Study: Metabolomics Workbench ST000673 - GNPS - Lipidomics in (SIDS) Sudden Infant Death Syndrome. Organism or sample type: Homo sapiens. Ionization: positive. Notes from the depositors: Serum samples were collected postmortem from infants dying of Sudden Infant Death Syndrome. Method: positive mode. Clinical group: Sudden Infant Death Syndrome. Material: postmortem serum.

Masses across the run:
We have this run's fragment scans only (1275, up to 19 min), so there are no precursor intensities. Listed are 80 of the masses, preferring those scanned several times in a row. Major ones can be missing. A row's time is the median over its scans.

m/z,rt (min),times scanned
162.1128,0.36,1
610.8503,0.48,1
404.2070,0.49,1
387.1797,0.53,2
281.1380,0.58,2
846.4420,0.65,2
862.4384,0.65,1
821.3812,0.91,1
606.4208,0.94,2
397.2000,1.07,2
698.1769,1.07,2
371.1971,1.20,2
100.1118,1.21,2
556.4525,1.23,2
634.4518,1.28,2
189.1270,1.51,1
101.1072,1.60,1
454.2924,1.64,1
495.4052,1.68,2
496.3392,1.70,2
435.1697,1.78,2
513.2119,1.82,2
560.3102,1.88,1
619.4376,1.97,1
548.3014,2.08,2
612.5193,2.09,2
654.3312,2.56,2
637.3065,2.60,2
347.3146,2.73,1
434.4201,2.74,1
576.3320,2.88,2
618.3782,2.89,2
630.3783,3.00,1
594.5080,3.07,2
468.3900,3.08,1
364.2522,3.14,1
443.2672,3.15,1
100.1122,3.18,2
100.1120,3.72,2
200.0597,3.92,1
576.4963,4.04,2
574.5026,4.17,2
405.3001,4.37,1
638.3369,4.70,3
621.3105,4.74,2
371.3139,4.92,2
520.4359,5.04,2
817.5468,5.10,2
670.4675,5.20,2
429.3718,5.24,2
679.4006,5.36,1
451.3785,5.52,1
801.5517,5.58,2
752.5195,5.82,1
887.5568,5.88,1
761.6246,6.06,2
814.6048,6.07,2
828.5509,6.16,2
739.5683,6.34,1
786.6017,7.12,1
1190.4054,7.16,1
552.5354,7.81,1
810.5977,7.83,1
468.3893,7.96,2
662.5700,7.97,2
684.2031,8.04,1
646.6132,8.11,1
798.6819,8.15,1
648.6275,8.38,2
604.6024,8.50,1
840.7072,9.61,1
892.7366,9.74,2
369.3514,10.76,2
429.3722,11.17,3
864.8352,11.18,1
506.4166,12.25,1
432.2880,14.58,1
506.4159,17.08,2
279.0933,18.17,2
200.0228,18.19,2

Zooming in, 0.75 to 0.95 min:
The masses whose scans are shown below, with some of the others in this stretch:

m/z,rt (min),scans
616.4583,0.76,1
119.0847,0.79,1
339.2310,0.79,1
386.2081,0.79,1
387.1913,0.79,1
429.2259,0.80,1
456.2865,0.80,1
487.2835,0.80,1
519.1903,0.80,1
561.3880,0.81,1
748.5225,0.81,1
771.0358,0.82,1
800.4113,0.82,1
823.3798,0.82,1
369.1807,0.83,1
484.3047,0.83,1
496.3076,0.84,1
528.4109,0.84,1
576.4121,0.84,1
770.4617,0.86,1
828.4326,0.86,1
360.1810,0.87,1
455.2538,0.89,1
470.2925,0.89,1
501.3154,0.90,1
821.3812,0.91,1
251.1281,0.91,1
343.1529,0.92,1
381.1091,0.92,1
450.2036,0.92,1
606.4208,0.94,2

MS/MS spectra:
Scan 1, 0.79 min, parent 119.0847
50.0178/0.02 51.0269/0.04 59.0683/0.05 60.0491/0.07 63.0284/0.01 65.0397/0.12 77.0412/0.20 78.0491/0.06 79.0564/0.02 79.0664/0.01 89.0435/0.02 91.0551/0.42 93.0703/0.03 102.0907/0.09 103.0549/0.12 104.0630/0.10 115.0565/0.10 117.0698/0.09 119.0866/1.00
Best ion formula, uncertain: C9H11+. May be an in-source fragment.

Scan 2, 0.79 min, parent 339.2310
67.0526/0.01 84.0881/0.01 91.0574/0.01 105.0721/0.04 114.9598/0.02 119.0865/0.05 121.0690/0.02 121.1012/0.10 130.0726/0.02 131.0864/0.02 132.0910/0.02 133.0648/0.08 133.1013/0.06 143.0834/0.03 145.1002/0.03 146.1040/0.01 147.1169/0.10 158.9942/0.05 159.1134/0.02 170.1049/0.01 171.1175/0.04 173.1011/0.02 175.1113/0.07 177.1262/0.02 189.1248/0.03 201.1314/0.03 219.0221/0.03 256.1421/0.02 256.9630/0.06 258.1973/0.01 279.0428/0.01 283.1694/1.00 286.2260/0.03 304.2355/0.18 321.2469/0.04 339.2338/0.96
Best ion formula, uncertain: C23H31O2+.
Fragment ions:
119.0865: C9H11+
121.1012: C9H13+
133.0648: C9H9O+
133.1013: C10H13+
147.1169: C11H15+
175.1113: C12H15O+
283.1694: C19H23O2+
339.2338: C23H31O2+ precursor

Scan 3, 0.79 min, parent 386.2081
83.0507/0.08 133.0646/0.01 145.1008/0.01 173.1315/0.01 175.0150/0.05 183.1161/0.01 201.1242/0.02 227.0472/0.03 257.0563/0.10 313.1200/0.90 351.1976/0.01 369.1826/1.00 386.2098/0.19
Best ion formula, uncertain: C19H33NO5P+.
Fragment ions:
175.0150: C6H8O4P+
257.0563: C11H14O5P+
313.1200: C15H22O5P+
369.1826: C19H30O5P+
386.2098: C19H33NO5P+ precursor

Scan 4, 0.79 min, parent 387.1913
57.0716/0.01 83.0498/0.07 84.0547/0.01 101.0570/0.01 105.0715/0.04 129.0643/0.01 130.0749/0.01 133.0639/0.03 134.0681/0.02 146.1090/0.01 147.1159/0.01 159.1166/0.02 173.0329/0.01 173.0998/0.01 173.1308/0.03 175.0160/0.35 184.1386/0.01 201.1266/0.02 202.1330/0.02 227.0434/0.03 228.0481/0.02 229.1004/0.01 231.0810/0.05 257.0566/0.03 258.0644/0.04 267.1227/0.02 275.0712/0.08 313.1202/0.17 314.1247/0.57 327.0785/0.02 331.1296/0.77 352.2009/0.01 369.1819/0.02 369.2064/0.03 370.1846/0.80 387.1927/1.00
Best ion formula, uncertain: C21H27N2O5+. This ion alone may not settle the call.
Fragment ions:
83.0498: C5H7O+
313.1202: C17H17N2O4+
314.1247: C17H18N2O4+•
331.1296: C17H19N2O5+
387.1927: C21H27N2O5+ precursor

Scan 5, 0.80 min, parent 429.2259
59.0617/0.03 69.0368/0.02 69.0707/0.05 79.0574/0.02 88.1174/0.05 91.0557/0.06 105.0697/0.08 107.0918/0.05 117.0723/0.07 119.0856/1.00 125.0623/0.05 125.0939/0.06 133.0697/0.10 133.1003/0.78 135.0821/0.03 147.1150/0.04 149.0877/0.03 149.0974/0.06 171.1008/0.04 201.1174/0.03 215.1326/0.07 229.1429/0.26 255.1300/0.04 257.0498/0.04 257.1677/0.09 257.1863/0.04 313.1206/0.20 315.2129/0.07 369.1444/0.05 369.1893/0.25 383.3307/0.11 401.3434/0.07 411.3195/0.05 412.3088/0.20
By mass alone: 119.0856 C9H11+, 105.0697 C8H9+, 69.0707 C5H9+.

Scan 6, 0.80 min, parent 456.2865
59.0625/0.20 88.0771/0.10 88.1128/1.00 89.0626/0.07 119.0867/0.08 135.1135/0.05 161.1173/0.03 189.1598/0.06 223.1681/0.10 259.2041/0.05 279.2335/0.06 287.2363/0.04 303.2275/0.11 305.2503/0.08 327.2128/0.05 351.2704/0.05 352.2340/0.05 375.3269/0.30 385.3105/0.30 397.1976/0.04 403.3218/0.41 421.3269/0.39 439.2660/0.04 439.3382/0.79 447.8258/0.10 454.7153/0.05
By mass alone: 119.0867 C9H11+, 88.1128 C5H14N+.

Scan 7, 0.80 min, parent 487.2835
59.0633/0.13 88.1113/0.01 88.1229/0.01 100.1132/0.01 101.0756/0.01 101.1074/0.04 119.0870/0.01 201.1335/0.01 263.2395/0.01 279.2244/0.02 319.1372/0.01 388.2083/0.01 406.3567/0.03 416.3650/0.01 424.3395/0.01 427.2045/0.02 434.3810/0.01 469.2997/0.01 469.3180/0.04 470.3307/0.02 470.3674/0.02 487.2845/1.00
By mass alone: 101.1074 C5H13N2+, 88.1113 C5H14N+.

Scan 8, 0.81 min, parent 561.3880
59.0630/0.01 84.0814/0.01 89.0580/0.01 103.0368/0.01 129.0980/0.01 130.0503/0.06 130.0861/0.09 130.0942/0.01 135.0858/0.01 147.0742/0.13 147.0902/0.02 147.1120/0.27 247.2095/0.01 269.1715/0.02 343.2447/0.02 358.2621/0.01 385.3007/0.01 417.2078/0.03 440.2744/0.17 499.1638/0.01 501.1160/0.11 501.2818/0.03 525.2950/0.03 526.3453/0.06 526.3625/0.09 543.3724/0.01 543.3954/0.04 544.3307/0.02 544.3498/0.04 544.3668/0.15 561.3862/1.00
By mass alone: 147.1120 C6H15N2O2+, 130.0503 C5H8NO3+, 84.0814 C5H10N+.

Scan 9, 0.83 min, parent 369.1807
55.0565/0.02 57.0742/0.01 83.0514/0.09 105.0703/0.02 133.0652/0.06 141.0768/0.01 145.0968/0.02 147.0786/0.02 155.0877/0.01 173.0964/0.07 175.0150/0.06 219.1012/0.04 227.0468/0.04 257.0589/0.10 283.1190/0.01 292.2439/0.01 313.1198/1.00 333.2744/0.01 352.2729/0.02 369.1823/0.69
Best ion formula, uncertain: C21H25N2O4+.
Fragment ions:
133.0652: C9H9O+
173.0964: C12H13O+
313.1198: C17H17N2O4+
369.1823: C21H25N2O4+ precursor

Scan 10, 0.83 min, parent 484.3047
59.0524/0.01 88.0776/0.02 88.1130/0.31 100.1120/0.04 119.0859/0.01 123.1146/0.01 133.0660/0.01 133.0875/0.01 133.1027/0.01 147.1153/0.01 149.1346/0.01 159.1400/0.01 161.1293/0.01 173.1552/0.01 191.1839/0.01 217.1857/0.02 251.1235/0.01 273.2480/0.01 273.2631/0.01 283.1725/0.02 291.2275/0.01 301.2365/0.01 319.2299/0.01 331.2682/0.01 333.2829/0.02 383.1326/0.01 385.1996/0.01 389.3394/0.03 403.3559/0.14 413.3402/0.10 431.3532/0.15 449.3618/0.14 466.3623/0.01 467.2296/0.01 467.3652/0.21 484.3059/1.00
By mass alone: 100.1120 C6H14N+, 88.1130 C5H14N+.

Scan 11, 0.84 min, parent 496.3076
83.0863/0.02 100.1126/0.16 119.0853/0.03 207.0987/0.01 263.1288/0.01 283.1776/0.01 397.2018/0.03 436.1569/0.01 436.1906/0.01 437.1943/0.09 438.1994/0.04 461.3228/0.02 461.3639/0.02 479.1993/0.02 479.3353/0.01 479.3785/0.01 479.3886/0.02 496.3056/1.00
By mass alone: 119.0853 C9H11+, 100.1126 C6H14N+, 83.0863 C6H11+.

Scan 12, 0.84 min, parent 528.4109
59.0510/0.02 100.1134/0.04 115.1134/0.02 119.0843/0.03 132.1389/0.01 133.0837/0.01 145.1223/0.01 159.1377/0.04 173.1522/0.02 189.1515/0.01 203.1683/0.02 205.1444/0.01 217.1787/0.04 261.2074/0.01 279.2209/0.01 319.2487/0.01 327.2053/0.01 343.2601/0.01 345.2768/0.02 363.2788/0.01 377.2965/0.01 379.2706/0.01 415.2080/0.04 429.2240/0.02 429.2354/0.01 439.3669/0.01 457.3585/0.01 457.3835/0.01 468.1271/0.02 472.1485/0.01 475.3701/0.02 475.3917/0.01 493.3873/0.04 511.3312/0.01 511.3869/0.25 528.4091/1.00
Tentatively CCCCCCCCCCOCCOCCOCCOCCOCCOCCOCCOCCO or a related isomer (C26H54O9, [M+NH4]+). This scan alone may not settle the call.
Fragment ions:
145.1223: C8H17O2+
159.1377: C9H19O2+
205.1444: C10H21O4+
217.1787: C12H25O3+
261.2074: C14H29O4+
511.3869: C26H55O9+
528.4091: C26H58NO9+ precursor

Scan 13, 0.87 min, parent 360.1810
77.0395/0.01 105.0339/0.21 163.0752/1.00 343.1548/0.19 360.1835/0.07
Tentatively Di(propylene glycol) dibenzoate, CC(COCC(C)OC(=O)c1ccccc1)OC(=O)c1ccccc1 or a related isomer (C20H22O5, [M+NH4]+).
Fragment ions:
105.0339: C7H5O+
163.0752: C10H11O2+
343.1548: C20H23O5+
360.1835: C20H26NO5+ precursor
Structure candidates for C20H22O5 [M+NH4]+, most likely first:
Di(propylene glycol) dibenzoate, CC(COCC(C)OC(=O)c1ccccc1)OC(=O)c1ccccc1, p=0.40
3-(3-benzoyloxypropoxy)propyl benzoate, O=C(OCCCOCCCOC(=O)c1ccccc1)c1ccccc1, p=0.08
2-(2-benzoyloxypropoxy)propyl benzoate, CC(COC(=O)c1ccccc1)OCC(C)OC(=O)c1ccccc1, p=0.04
2-(1-benzoyloxypropan-2-yloxy)propyl benzoate, CC(COC(=O)c1ccccc1)OC(C)COC(=O)c1ccccc1, p=0.03
something else, p=0.45

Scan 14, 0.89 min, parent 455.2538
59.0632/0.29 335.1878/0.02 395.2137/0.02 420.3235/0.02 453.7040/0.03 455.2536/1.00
Best ion formula, uncertain: C26H35N2O5+. This ion alone may not settle the call.

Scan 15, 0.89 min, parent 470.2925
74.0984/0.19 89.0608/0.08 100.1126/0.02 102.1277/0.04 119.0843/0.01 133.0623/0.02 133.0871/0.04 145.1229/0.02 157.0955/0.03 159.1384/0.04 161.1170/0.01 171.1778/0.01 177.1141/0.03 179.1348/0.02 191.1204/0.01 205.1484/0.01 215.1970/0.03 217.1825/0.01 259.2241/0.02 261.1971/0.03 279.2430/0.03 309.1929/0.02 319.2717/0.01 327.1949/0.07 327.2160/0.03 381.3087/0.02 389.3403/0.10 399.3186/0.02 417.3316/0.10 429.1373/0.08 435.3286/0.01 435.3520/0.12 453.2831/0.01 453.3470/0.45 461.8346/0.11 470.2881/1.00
By mass alone: 159.1384 C9H19O2+, 133.0871 C6H13O3+, 102.1277 C6H16N+, 100.1126 C6H14N+, 89.0608 C4H9O2+.

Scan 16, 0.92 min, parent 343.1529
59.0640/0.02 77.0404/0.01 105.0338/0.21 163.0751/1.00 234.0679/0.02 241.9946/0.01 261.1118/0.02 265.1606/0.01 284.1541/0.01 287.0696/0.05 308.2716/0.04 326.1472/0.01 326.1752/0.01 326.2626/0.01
Comes out with scan 13, and the two masses fit one molecule, C20H22O5, as [M+NH4]+ there and [M+H]+ here. Tentatively Di(propylene glycol) dibenzoate, CC(COCC(C)OC(=O)c1ccccc1)OC(=O)c1ccccc1 (C20H22O5, [M+H]+). Class: Benzene and substituted derivatives.
Fragment ions:
105.0338: C7H5O+
163.0751: C10H11O2+
Structure candidates for C20H22O5 [M+H]+, most likely first:
Di(propylene glycol) dibenzoate, CC(COCC(C)OC(=O)c1ccccc1)OC(=O)c1ccccc1, p=0.68
2-(2-benzoyloxypropoxy)propyl benzoate, CC(COC(=O)c1ccccc1)OCC(C)OC(=O)c1ccccc1, p=0.09
3-(3-benzoyloxypropoxy)propyl benzoate, O=C(OCCCOCCCOC(=O)c1ccccc1)c1ccccc1, p=0.08
2-(1-benzoyloxypropan-2-yloxy)propyl benzoate, CC(COC(=O)c1ccccc1)OC(C)COC(=O)c1ccccc1, p=0.08
something else, p=0.07

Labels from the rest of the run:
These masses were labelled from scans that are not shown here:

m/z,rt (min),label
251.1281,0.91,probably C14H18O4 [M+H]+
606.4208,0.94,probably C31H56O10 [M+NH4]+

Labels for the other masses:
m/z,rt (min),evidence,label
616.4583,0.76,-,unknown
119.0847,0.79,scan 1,tentatively C9H11+
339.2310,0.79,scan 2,tentatively C23H31O2+
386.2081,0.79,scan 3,tentatively C19H33NO5P+
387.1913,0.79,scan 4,tentatively C21H27N2O5+
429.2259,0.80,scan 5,unknown
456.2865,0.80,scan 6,unknown
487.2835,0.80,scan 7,unknown
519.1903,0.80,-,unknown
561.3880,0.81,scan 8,unknown
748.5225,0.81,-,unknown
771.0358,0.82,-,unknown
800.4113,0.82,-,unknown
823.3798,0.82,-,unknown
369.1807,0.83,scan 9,tentatively C21H25N2O4+
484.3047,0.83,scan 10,unknown
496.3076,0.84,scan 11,unknown
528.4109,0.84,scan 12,"tentatively CCCCCCCCCCOCCOCCOCCOCCOCCOCCOCCOCCO or an isomer, C26H54O9 [M+NH4]+, usually a lab contaminant"
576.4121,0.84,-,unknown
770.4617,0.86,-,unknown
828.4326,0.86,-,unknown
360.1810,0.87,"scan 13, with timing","probably [M+NH4]+ of the molecule that gives 343.1529 (tentatively Di(propylene glycol) dibenzoate), usually a lab contaminant"
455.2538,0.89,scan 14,tentatively C26H35N2O5+
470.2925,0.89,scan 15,unknown
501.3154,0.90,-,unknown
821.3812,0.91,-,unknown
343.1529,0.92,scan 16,"tentatively Di(propylene glycol) dibenzoate, C20H22O5 [M+H]+, usually a lab contaminant"
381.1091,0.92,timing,"probably [M+K]+ of the molecule that gives 343.1529 (tentatively Di(propylene glycol) dibenzoate), usually a lab contaminant"
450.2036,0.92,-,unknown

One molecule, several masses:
- At 0.92 min, 3 masses probably come from one molecule, tentatively Di(propylene glycol) dibenzoate (C20H22O5), usually a lab contaminant: 343.1529 [M+H]+, 360.1810 [M+NH4]+ and 381.1091 [M+K]+.